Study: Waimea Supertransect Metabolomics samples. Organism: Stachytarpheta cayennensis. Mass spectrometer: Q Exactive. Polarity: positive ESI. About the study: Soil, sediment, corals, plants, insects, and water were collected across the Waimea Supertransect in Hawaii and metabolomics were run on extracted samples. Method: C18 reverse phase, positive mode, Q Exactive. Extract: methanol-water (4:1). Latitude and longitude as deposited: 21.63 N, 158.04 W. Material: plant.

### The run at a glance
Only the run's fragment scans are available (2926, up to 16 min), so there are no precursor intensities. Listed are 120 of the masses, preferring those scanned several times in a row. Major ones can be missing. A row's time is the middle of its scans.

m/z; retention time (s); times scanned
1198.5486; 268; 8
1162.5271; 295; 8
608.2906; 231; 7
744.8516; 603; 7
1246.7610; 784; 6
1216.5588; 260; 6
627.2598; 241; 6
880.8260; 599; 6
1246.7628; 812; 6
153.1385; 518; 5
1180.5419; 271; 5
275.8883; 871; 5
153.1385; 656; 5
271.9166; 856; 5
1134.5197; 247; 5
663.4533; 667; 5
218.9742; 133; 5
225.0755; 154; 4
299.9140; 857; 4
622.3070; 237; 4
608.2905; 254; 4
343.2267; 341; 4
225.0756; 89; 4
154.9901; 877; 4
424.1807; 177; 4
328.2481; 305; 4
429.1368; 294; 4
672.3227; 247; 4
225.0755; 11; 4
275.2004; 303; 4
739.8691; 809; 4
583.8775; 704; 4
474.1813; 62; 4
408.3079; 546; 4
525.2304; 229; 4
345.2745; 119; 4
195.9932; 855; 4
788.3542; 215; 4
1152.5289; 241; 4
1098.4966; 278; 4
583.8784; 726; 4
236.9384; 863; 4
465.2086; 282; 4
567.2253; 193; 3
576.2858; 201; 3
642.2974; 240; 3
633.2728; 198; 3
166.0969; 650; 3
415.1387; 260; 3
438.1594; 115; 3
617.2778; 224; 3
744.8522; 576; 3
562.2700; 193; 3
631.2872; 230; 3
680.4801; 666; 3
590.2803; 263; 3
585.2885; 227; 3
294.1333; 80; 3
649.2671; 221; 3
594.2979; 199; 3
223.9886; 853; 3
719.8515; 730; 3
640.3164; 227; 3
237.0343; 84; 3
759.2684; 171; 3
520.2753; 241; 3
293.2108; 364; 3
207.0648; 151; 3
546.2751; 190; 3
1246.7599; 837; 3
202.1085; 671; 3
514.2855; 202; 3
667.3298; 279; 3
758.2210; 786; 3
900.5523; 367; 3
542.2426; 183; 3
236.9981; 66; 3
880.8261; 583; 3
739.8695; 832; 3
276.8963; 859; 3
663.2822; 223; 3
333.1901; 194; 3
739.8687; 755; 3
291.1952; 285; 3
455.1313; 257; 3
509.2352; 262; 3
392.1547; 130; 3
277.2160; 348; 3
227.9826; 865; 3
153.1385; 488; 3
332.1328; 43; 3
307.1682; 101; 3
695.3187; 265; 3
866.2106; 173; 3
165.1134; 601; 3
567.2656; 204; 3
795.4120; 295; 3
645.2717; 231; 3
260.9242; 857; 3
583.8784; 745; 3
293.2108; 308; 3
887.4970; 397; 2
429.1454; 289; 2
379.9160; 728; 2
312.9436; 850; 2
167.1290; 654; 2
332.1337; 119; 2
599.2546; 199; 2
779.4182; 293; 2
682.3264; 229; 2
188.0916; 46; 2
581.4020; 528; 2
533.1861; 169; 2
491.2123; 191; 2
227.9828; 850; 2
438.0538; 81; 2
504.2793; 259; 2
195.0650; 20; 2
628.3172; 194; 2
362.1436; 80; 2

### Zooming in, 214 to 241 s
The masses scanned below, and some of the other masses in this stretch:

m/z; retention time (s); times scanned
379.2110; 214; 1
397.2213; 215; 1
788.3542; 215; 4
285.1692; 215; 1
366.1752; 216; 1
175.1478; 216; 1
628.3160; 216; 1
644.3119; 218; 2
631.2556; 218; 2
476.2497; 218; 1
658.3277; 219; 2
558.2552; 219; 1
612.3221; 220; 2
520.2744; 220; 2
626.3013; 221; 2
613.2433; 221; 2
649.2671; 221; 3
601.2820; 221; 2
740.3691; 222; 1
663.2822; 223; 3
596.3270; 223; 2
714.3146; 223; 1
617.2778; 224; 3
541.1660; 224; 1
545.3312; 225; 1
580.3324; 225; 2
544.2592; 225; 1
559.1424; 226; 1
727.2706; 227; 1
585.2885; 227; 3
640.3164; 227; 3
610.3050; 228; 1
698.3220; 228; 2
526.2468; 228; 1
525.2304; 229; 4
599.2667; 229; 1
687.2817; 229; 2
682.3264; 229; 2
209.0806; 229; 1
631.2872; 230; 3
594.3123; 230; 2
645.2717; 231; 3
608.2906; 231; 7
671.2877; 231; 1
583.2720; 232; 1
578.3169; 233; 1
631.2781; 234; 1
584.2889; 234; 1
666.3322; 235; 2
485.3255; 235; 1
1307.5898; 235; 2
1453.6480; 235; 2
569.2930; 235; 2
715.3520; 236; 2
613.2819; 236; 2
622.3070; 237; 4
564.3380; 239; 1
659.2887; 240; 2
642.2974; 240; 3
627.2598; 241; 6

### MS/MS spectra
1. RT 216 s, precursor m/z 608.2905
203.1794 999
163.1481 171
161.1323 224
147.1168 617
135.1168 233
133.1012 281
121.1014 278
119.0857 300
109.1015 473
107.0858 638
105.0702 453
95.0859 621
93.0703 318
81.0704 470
Ion C27H46NO14+, likely [M+NH4]+ of C27H42O14; structure open.
Peak formulas, by exact mass: m/z 203.1794 C15H23+; m/z 163.1481 C12H19+; m/z 161.1323 C12H17+; m/z 147.1168 C11H15+; m/z 135.1168 C10H15+; m/z 133.1012 C10H13+; m/z 121.1014 C9H13+; m/z 119.0857 C9H11+; m/z 109.1015 C8H13+; m/z 107.0858 C8H11+; m/z 105.0702 C8H9+; m/z 95.0859 C7H11+; m/z 93.0703 C7H9+; m/z 81.0704 C6H9+

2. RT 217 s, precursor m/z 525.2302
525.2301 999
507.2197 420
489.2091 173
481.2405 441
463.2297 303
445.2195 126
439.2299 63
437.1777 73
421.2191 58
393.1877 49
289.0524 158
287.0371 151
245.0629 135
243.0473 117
Ion C24H38NaO11+, likely [M+Na]+ of C24H38O11; structure open.
Peak formulas, by exact mass: m/z 525.2301 C24H38NaO11+ precursor; m/z 507.2197 C24H36NaO10+ loss of H2O; m/z 481.2405 C23H38NaO9+ loss of CO2; m/z 463.2297 C23H36NaO8+ loss of CH2O3; m/z 445.2195 C23H34NaO7+ loss of CH4O4; m/z 439.2299 C21H36NaO8+ loss of C3H2O3; m/z 437.1777 C20H30NaO9+ loss of C4H8O2; m/z 421.2191 C21H34NaO7+; m/z 393.1877 C19H30NaO7+; m/z 287.0371 C9H12NaO9+; m/z 245.0629 C8H14NaO7+; m/z 243.0473 C8H12NaO7+

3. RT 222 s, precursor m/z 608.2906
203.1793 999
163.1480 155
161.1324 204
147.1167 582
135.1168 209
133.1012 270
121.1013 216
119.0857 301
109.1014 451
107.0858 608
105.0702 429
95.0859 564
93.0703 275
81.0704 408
Ion C27H46NO14+, likely [M+NH4]+ of C27H42O14; structure open.
Peak formulas, by exact mass: m/z 203.1793 C15H23+; m/z 163.1480 C12H19+; m/z 161.1324 C12H17+; m/z 147.1167 C11H15+; m/z 135.1168 C10H15+; m/z 133.1012 C10H13+; m/z 121.1013 C9H13+; m/z 119.0857 C9H11+; m/z 109.1014 C8H13+; m/z 107.0858 C8H11+; m/z 105.0702 C8H9+; m/z 95.0859 C7H11+; m/z 93.0703 C7H9+; m/z 81.0704 C6H9+

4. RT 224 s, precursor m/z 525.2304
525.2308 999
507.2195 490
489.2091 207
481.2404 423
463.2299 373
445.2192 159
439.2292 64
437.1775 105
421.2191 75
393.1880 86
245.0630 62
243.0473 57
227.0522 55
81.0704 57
Ion C24H38NaO11+, likely [M+Na]+ of C24H38O11; structure open.
Peak formulas, by exact mass: m/z 525.2308 C24H38NaO11+ precursor; m/z 507.2195 C24H36NaO10+ loss of H2O; m/z 481.2404 C23H38NaO9+ loss of CO2; m/z 463.2299 C23H36NaO8+ loss of CH2O3; m/z 445.2192 C23H34NaO7+ loss of CH4O4; m/z 437.1775 C20H30NaO9+ loss of C4H8O2; m/z 421.2191 C21H34NaO7+; m/z 393.1880 C19H30NaO7+; m/z 245.0630 C8H14NaO7+; m/z 243.0473 C8H12NaO7+; m/z 227.0522 C8H12NaO6+; m/z 81.0704 C6H9+

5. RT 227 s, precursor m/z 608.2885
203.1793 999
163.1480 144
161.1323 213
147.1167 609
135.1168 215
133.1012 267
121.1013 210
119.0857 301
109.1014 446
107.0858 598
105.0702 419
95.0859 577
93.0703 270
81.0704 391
Ion C27H46NO14+, likely [M+NH4]+ of C27H42O14; structure open.
Peak formulas, by exact mass: m/z 203.1793 C15H23+; m/z 163.1480 C12H19+; m/z 161.1323 C12H17+; m/z 147.1167 C11H15+; m/z 135.1168 C10H15+; m/z 133.1012 C10H13+; m/z 121.1013 C9H13+; m/z 119.0857 C9H11+; m/z 109.1014 C8H13+; m/z 107.0858 C8H11+; m/z 105.0702 C8H9+; m/z 95.0859 C7H11+; m/z 93.0703 C7H9+; m/z 81.0704 C6H9+

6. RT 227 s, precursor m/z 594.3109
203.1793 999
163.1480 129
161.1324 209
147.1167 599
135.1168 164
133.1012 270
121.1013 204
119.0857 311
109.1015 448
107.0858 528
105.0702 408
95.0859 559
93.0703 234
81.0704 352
Ion C27H48NO13+, likely [M+NH4]+ of C27H44O13; structure open.
Peak formulas, by exact mass: m/z 203.1793 C15H23+; m/z 163.1480 C12H19+; m/z 161.1324 C12H17+; m/z 147.1167 C11H15+; m/z 135.1168 C10H15+; m/z 133.1012 C10H13+; m/z 121.1013 C9H13+; m/z 119.0857 C9H11+; m/z 109.1015 C8H13+; m/z 107.0858 C8H11+; m/z 105.0702 C8H9+; m/z 95.0859 C7H11+; m/z 93.0703 C7H9+; m/z 81.0704 C6H9+

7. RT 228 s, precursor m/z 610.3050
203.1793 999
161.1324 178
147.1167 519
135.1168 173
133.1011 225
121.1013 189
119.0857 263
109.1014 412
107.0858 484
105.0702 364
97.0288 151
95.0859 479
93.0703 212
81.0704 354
Ion C27H48NO14+, likely [M+NH4]+ of C27H44O14; structure open.
Peak formulas, by exact mass: m/z 203.1793 C15H23+; m/z 161.1324 C12H17+; m/z 147.1167 C11H15+; m/z 135.1168 C10H15+; m/z 133.1011 C10H13+; m/z 121.1013 C9H13+; m/z 119.0857 C9H11+; m/z 109.1014 C8H13+; m/z 107.0858 C8H11+; m/z 105.0702 C8H9+; m/z 97.0288 C5H5O2+; m/z 95.0859 C7H11+; m/z 93.0703 C7H9+; m/z 81.0704 C6H9+

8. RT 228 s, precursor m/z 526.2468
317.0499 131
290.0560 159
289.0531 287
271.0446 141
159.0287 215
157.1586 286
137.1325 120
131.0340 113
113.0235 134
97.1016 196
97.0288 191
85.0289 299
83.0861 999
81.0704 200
Ion C22H40NO13+, likely [M+NH4]+ of C22H36O13; structure open. This scan alone may not settle the call.
Peak formulas, by exact mass: m/z 271.0446 C11H11O8+; m/z 159.0287 C6H7O5+; m/z 157.1586 C10H21O+; m/z 137.1325 C10H17+; m/z 131.0340 C5H7O4+; m/z 113.0235 C5H5O3+; m/z 97.1016 C7H13+; m/z 97.0288 C5H5O2+; m/z 85.0289 C4H5O2+; m/z 83.0861 C6H11+; m/z 81.0704 C6H9+

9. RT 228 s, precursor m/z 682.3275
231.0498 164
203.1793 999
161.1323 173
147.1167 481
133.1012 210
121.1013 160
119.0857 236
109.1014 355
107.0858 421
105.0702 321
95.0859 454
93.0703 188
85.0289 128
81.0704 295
Ion C30H52NO16+, likely [M+NH4]+ of C30H48O16; structure open.
Peak formulas, by exact mass: m/z 231.0498 C9H11O7+; m/z 203.1793 C15H23+; m/z 161.1323 C12H17+; m/z 147.1167 C11H15+; m/z 133.1012 C10H13+; m/z 121.1013 C9H13+; m/z 119.0857 C9H11+; m/z 109.1014 C8H13+; m/z 107.0858 C8H11+; m/z 105.0702 C8H9+; m/z 95.0859 C7H11+; m/z 93.0703 C7H9+; m/z 85.0289 C4H5O2+; m/z 81.0704 C6H9+

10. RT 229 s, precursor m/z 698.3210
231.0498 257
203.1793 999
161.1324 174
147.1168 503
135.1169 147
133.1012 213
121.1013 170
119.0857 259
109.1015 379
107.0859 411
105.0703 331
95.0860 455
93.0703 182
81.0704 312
Ion C30H52NO17+, likely [M+NH4]+ of C30H48O17; structure open.
Peak formulas, by exact mass: m/z 231.0498 C9H11O7+; m/z 203.1793 C15H23+; m/z 161.1324 C12H17+; m/z 147.1168 C11H15+; m/z 135.1169 C10H15+; m/z 133.1012 C10H13+; m/z 121.1013 C9H13+; m/z 119.0857 C9H11+; m/z 109.1015 C8H13+; m/z 107.0859 C8H11+; m/z 105.0703 C8H9+; m/z 95.0860 C7H11+; m/z 93.0703 C7H9+; m/z 81.0704 C6H9+

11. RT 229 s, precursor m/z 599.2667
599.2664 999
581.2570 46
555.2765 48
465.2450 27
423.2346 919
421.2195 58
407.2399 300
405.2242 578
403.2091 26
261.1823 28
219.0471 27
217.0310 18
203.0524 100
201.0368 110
Appears at about the same time as scan 6, and the two masses fit one molecule, C27H44O13, as [M+NH4]+ there and [M+Na]+ here. That would make the ion C27H44NaO13+.
Peak formulas, by exact mass: m/z 599.2664 C27H44NaO13+ precursor; m/z 581.2570 C27H42NaO12+ loss of H2O; m/z 423.2346 C21H36NaO7+; m/z 421.2195 C21H34NaO7+; m/z 407.2399 C21H36NaO6+; m/z 405.2242 C21H34NaO6+; m/z 203.0524 C6H12NaO6+; m/z 201.0368 C6H10NaO6+

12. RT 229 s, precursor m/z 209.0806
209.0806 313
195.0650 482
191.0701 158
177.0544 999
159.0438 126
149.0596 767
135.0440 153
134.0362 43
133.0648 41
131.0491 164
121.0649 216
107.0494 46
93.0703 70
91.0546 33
Ion formula C11H13O4+; adduct and structure open.
Peak formulas, by exact mass: m/z 209.0806 C11H13O4+ precursor; m/z 195.0650 C10H11O4+ loss of CH2; m/z 191.0701 C11H11O3+ loss of H2O; m/z 177.0544 C10H9O3+ loss of CH4O; m/z 159.0438 C10H7O2+; m/z 149.0596 C9H9O2+ loss of C2H4O2; m/z 135.0440 C8H7O2+ loss of C3H6O2; m/z 133.0648 C9H9O+ loss of C2H4O3; m/z 131.0491 C9H7O+ loss of C2H6O3; m/z 121.0649 C8H9O+ loss of C3H4O3; m/z 107.0494 C7H7O+; m/z 93.0703 C7H9+

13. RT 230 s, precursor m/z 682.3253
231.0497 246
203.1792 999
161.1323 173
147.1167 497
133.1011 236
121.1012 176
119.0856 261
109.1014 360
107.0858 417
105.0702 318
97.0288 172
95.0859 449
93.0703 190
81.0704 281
Ion C30H52NO16+, likely [M+NH4]+ of C30H48O16; structure open.
Peak formulas, by exact mass: m/z 231.0497 C9H11O7+; m/z 203.1792 C15H23+; m/z 161.1323 C12H17+; m/z 147.1167 C11H15+; m/z 133.1011 C10H13+; m/z 121.1012 C9H13+; m/z 119.0856 C9H11+; m/z 109.1014 C8H13+; m/z 107.0858 C8H11+; m/z 105.0702 C8H9+; m/z 97.0288 C5H5O2+; m/z 95.0859 C7H11+; m/z 93.0703 C7H9+; m/z 81.0704 C6H9+

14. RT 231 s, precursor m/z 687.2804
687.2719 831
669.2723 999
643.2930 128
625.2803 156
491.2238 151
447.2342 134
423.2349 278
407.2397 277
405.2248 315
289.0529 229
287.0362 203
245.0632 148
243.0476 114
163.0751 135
Comes out with scan 9, and the two masses fit one molecule, C30H48O16, as [M+NH4]+ there and [M+Na]+ here. Going by this scan only: Neutral losses: H2O to 669.2723, CO2 to 643.2930.

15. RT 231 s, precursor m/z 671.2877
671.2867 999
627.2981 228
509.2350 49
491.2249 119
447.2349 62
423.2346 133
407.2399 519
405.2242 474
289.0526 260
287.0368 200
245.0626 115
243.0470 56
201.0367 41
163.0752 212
Ion C30H48NaO15+, likely [M+Na]+ of C30H48O15; structure open.
Peak formulas, by exact mass: m/z 671.2867 C30H48NaO15+ precursor; m/z 627.2981 C29H48NaO13+ loss of CO2; m/z 509.2350 C24H38NaO10+; m/z 491.2249 C24H36NaO9+; m/z 447.2349 C23H36NaO7+; m/z 423.2346 C21H36NaO7+; m/z 407.2399 C21H36NaO6+; m/z 405.2242 C21H34NaO6+; m/z 289.0526 C9H14NaO9+; m/z 245.0626 C8H14NaO7+; m/z 201.0367 C6H10NaO6+; m/z 163.0752 C10H11O2+

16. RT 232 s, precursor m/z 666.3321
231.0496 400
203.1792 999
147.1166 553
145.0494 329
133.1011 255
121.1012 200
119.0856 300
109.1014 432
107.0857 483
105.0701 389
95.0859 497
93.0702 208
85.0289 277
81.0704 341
Appears at about the same time as scan 15, and together they fit one molecule, C30H48O15, as [M+Na]+ there and [M+NH4]+ here. That would make the ion C30H52NO15+.
Peak formulas, by exact mass: m/z 231.0496 C9H11O7+; m/z 203.1792 C15H23+; m/z 147.1166 C11H15+; m/z 145.0494 C6H9O4+; m/z 133.1011 C10H13+; m/z 121.1012 C9H13+; m/z 119.0856 C9H11+; m/z 109.1014 C8H13+; m/z 107.0857 C8H11+; m/z 105.0701 C8H9+; m/z 95.0859 C7H11+; m/z 93.0702 C7H9+; m/z 85.0289 C4H5O2+; m/z 81.0704 C6H9+

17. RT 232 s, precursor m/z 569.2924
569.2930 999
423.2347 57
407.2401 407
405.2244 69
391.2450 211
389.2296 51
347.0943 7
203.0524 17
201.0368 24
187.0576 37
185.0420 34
Ion C27H46NaO11+, likely [M+Na]+ of C27H46O11; structure open.
Peak formulas, by exact mass: m/z 569.2930 C27H46NaO11+ precursor; m/z 423.2347 C21H36NaO7+; m/z 407.2401 C21H36NaO6+; m/z 405.2244 C21H34NaO6+; m/z 391.2450 C21H36NaO5+; m/z 389.2296 C21H34NaO5+; m/z 203.0524 C6H12NaO6+; m/z 201.0368 C6H10NaO6+; m/z 187.0576 C6H12NaO5+; m/z 185.0420 C6H10NaO5+

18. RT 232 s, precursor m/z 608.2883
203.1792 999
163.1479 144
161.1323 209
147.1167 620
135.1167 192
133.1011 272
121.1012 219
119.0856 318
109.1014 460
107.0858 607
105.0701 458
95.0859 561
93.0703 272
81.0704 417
Ion C27H46NO14+, likely [M+NH4]+ of C27H42O14; structure open.
Peak formulas, by exact mass: m/z 203.1792 C15H23+; m/z 163.1479 C12H19+; m/z 161.1323 C12H17+; m/z 147.1167 C11H15+; m/z 135.1167 C10H15+; m/z 133.1011 C10H13+; m/z 121.1012 C9H13+; m/z 119.0856 C9H11+; m/z 109.1014 C8H13+; m/z 107.0858 C8H11+; m/z 105.0701 C8H9+; m/z 95.0859 C7H11+; m/z 93.0703 C7H9+; m/z 81.0704 C6H9+

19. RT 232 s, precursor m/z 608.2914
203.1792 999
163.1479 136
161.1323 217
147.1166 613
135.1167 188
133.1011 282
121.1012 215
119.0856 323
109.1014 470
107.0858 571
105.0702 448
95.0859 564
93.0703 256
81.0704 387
Ion C27H46NO14+, likely [M+NH4]+ of C27H42O14; structure open.
Peak formulas, by exact mass: m/z 203.1792 C15H23+; m/z 163.1479 C12H19+; m/z 161.1323 C12H17+; m/z 147.1166 C11H15+; m/z 135.1167 C10H15+; m/z 133.1011 C10H13+; m/z 121.1012 C9H13+; m/z 119.0856 C9H11+; m/z 109.1014 C8H13+; m/z 107.0858 C8H11+; m/z 105.0702 C8H9+; m/z 95.0859 C7H11+; m/z 93.0703 C7H9+; m/z 81.0704 C6H9+

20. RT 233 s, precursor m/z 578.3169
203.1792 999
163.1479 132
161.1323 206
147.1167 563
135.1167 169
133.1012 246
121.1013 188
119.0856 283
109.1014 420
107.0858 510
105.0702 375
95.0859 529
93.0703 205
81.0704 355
Ion C27H48NO12+, likely [M+NH4]+ of C27H44O12; structure open.
Peak formulas, by exact mass: m/z 203.1792 C15H23+; m/z 163.1479 C12H19+; m/z 161.1323 C12H17+; m/z 147.1167 C11H15+; m/z 135.1167 C10H15+; m/z 133.1012 C10H13+; m/z 121.1013 C9H13+; m/z 119.0856 C9H11+; m/z 109.1014 C8H13+; m/z 107.0858 C8H11+; m/z 105.0702 C8H9+; m/z 95.0859 C7H11+; m/z 93.0703 C7H9+; m/z 81.0704 C6H9+

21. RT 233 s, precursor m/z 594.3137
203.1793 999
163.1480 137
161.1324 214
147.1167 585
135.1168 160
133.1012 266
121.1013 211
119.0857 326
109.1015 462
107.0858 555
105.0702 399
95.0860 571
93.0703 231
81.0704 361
Ion C27H48NO13+, likely [M+NH4]+ of C27H44O13; structure open.
Peak formulas, by exact mass: m/z 203.1793 C15H23+; m/z 163.1480 C12H19+; m/z 161.1324 C12H17+; m/z 147.1167 C11H15+; m/z 135.1168 C10H15+; m/z 133.1012 C10H13+; m/z 121.1013 C9H13+; m/z 119.0857 C9H11+; m/z 109.1015 C8H13+; m/z 107.0858 C8H11+; m/z 105.0702 C8H9+; m/z 95.0860 C7H11+; m/z 93.0703 C7H9+; m/z 81.0704 C6H9+

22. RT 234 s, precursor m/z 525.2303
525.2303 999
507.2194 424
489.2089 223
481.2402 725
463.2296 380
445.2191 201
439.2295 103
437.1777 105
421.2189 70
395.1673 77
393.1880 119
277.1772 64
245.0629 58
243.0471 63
Ion C24H38NaO11+, likely [M+Na]+ of C24H38O11; structure open.
Peak formulas, by exact mass: m/z 525.2303 C24H38NaO11+ precursor; m/z 507.2194 C24H36NaO10+ loss of H2O; m/z 481.2402 C23H38NaO9+ loss of CO2; m/z 463.2296 C23H36NaO8+ loss of CH2O3; m/z 445.2191 C23H34NaO7+ loss of CH4O4; m/z 439.2295 C21H36NaO8+ loss of C3H2O3; m/z 437.1777 C20H30NaO9+ loss of C4H8O2; m/z 421.2189 C21H34NaO7+; m/z 395.1673 C18H28NaO8+; m/z 393.1880 C19H30NaO7+; m/z 277.1772 C15H26NaO3+; m/z 245.0629 C8H14NaO7+; m/z 243.0471 C8H12NaO7+

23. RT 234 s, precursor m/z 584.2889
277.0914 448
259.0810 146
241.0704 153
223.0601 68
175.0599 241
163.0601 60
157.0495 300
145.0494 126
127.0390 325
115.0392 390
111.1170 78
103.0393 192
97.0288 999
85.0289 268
Tentative formulas, best first: C29H46NO9S+, score 0.53. Assuming C29H46NO9S+: fragment formulas: 277.0914 C11H17O8+, 259.0810 C11H15O7+, 241.0704 C11H13O6+, 223.0601 C11H11O5+, 175.0599 C7H11O5+, 163.0601 C6H11O5+, 157.0495 C7H9O4+, 145.0494 C6H9O4+, 127.0390 C6H7O3+, 115.0392 C5H7O3+, 111.1170 C8H15+, 103.0393 C4H7O3+, 97.0288 C5H5O2+, 85.0289 C4H5O2+.

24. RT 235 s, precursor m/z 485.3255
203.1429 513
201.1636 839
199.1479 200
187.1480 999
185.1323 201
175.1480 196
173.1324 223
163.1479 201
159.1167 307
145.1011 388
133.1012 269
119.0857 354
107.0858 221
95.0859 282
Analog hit: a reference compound | C=C(C)C1CCC2(C(=O)O)CCC3(C)C(CCC4C5(C)CCC(=O)C(C)(C)C5C(O)CC43C)C12 | [M+H]+ | delta +13.9793 | +O -H2. 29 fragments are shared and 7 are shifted. Likely C30H44O5, observed as [M+H]+. Most simply CH2 oxidized to a carbonyl, position undetermined. Treat the relationship as a lead only.
Peak formulas, by exact mass: m/z 203.1429 C14H19O+; m/z 201.1636 C15H21+; m/z 199.1479 C15H19+; m/z 187.1480 C14H19+; m/z 185.1323 C14H17+; m/z 175.1480 C13H19+; m/z 173.1324 C13H17+; m/z 163.1479 C12H19+; m/z 159.1167 C12H15+; m/z 145.1011 C11H13+; m/z 133.1012 C10H13+; m/z 119.0857 C9H11+; m/z 107.0858 C8H11+; m/z 95.0859 C7H11+

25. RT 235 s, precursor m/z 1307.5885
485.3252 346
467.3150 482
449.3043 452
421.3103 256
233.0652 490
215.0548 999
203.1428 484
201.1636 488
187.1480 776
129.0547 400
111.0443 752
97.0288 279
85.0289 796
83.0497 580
[M+H]+ of C61H94O30; a weak lead is CC(=O)OC1C(C)OC(OC(=O)C23CCC(C)(C)CC2C2=CCC4C5(C)CC(O)C(OC6OC(C(=O)O)C(O)C(OC7OCC(O)C(O)C7O)C6O)C(C)(C(=O)O)C5CCC4(C)C2(C)CC3)C(OC2OC(C)C(OC3OC(CO)C(O)C(O)C3O)C(O)C2O)C1O or something close to it.
Peak formulas, by exact mass: m/z 467.3150 C30H43O4+; m/z 449.3043 C30H41O3+; m/z 421.3103 C29H41O2+; m/z 233.0652 C9H13O7+; m/z 215.0548 C9H11O6+; m/z 203.1428 C14H19O+; m/z 201.1636 C15H21+; m/z 187.1480 C14H19+; m/z 129.0547 C6H9O3+; m/z 111.0443 C6H7O2+; m/z 97.0288 C5H5O2+; m/z 85.0289 C4H5O2+; m/z 83.0497 C5H7O+

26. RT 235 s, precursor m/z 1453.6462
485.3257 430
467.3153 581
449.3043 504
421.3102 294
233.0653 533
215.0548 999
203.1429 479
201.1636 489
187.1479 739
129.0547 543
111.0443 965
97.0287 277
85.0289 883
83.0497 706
Small ions: 129.0547 C6H9O3+, 111.0443 C6H7O2+, 97.0287 C5H5O2+, 85.0289 C4H5O2+, 83.0497 C5H7O+.

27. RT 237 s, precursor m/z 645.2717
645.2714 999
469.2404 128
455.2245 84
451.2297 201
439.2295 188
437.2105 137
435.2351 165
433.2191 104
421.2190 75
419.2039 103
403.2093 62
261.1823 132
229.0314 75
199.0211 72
Ion C28H46NaO15+, likely [M+Na]+ of C28H46O15; structure open.
Peak formulas, by exact mass: m/z 645.2714 C28H46NaO15+ precursor; m/z 469.2404 C22H38NaO9+; m/z 455.2245 C21H36NaO9+; m/z 451.2297 C22H36NaO8+; m/z 439.2295 C21H36NaO8+; m/z 435.2351 C22H36NaO7+; m/z 433.2191 C22H34NaO7+; m/z 421.2190 C21H34NaO7+; m/z 419.2039 C21H32NaO7+; m/z 403.2093 C21H32NaO6+; m/z 261.1823 C15H26NaO2+; m/z 229.0314 C7H10NaO7+; m/z 199.0211 C6H8NaO6+

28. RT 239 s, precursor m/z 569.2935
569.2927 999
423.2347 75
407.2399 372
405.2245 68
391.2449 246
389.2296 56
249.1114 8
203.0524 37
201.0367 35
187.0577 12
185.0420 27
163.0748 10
Ion C27H46NaO11+, likely [M+Na]+ of C27H46O11; structure open.
Peak formulas, by exact mass: m/z 569.2927 C27H46NaO11+ precursor; m/z 423.2347 C21H36NaO7+; m/z 407.2399 C21H36NaO6+; m/z 405.2245 C21H34NaO6+; m/z 391.2449 C21H36NaO5+; m/z 389.2296 C21H34NaO5+; m/z 203.0524 C6H12NaO6+; m/z 201.0367 C6H10NaO6+; m/z 185.0420 C6H10NaO5+

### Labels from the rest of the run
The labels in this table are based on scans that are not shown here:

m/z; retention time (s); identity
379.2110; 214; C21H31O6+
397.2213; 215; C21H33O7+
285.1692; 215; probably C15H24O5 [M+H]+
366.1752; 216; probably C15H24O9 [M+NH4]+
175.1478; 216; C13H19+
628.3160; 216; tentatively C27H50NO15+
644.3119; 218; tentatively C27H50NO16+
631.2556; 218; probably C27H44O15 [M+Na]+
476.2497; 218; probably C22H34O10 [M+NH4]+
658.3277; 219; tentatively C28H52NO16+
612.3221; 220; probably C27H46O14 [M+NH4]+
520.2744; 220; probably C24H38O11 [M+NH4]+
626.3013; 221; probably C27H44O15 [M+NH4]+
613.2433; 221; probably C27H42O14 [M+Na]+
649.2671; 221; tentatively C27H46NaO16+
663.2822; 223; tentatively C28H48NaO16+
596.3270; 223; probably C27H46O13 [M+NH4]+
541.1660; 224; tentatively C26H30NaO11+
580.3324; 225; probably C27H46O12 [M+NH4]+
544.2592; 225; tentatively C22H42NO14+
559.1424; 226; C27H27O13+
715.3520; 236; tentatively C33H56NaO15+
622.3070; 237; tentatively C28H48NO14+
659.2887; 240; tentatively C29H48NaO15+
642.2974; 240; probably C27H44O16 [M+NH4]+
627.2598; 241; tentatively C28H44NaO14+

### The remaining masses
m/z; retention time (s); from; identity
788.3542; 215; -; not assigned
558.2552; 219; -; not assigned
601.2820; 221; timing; probably [M+Na]+ of the molecule that gives 596.3270 (C27H46O13)
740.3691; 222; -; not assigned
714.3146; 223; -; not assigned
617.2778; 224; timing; probably [M+Na]+ of the molecule that gives 612.3221 (C27H46O14)
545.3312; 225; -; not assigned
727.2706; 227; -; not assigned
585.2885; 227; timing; probably [M+Na]+ of the molecule that gives 580.3324 (C27H46O12)
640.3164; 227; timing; probably [M+NH4]+ of the molecule that gives 645.2717 (C28H46O15)
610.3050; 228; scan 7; probably C27H44O14 [M+NH4]+
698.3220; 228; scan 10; probably C30H48O17 [M+NH4]+
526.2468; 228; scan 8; probably C22H36O13 [M+NH4]+
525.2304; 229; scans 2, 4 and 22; probably C24H38O11 [M+Na]+
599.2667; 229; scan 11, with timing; probably [M+Na]+ of the molecule that gives 594.3123 (C27H44O13)
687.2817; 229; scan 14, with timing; probably [M+Na]+ of the molecule that gives 682.3264 (C30H48O16)
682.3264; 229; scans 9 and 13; probably C30H48O16 [M+NH4]+
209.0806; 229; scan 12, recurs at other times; C11H13O4+ (perhaps background, or a peak's tail)
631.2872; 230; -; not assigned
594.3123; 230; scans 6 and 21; probably C27H44O13 [M+NH4]+
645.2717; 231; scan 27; probably C28H46O15 [M+Na]+
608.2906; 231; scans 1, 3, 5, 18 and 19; probably C27H42O14 [M+NH4]+
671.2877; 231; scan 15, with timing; probably [M+Na]+ of the molecule that gives 666.3322 (C30H48O15)
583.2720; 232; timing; probably [M+Na]+ of the molecule that gives 578.3169 (C27H44O12)
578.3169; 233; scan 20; probably C27H44O12 [M+NH4]+
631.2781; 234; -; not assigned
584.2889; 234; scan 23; not assigned
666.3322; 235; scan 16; probably C30H48O15 [M+NH4]+
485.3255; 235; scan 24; probably C30H44O5 [M+H]+
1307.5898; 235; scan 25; tentatively CC(=O)OC1C(C)OC(OC(=O)C23CCC(C)(C)CC2C2=CCC4C5(C)CC(O)C(OC6OC(C(=O)O)C(O)C(OC7OCC(O)C(O)C7O)C6O)C(C)(C(=O)O)C5CCC4(C)C2(C)CC3)C(OC2OC(C)C(OC3OC(CO)C(O)C(O)C3O)C(O)C2O)C1O or an isomer, C61H94O30 [M+H]+
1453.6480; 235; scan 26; not assigned
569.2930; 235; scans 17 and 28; probably C27H46O11 [M+Na]+
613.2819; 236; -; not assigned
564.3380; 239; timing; probably [M+NH4]+ of the molecule that gives 569.2930 (C27H46O11)

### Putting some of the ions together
- At 220 s, 2 masses probably come from one molecule, C27H46O14: 612.3221 [M+NH4]+ and 617.2778 [M+Na]+.
- At 223 s, 2 masses probably come from one molecule, C27H46O13: 596.3270 [M+NH4]+ and 601.2820 [M+Na]+.
- At 225 s, 2 masses probably come from one molecule, C27H46O12: 580.3324 [M+NH4]+ and 585.2885 [M+Na]+.
- At 229 s, 2 masses probably come from one molecule, C30H48O16: 682.3264 [M+NH4]+ and 687.2817 [M+Na]+.
- At 230 s, 2 masses probably come from one molecule, C27H44O13: 594.3123 [M+NH4]+ and 599.2667 [M+Na]+.
- At 231 s, 2 masses probably come from one molecule, C28H46O15: 645.2717 [M+Na]+ and 640.3164 [M+NH4]+.
- At 233 s, 2 masses probably come from one molecule, C27H44O12: 578.3169 [M+NH4]+ and 583.2720 [M+Na]+.
- At 235 s, 2 masses probably come from one molecule, C30H48O15: 666.3322 [M+NH4]+ and 671.2877 [M+Na]+.
- At 235 s, 2 masses probably come from one molecule, C27H46O11: 569.2930 [M+Na]+ and 564.3380 [M+NH4]+.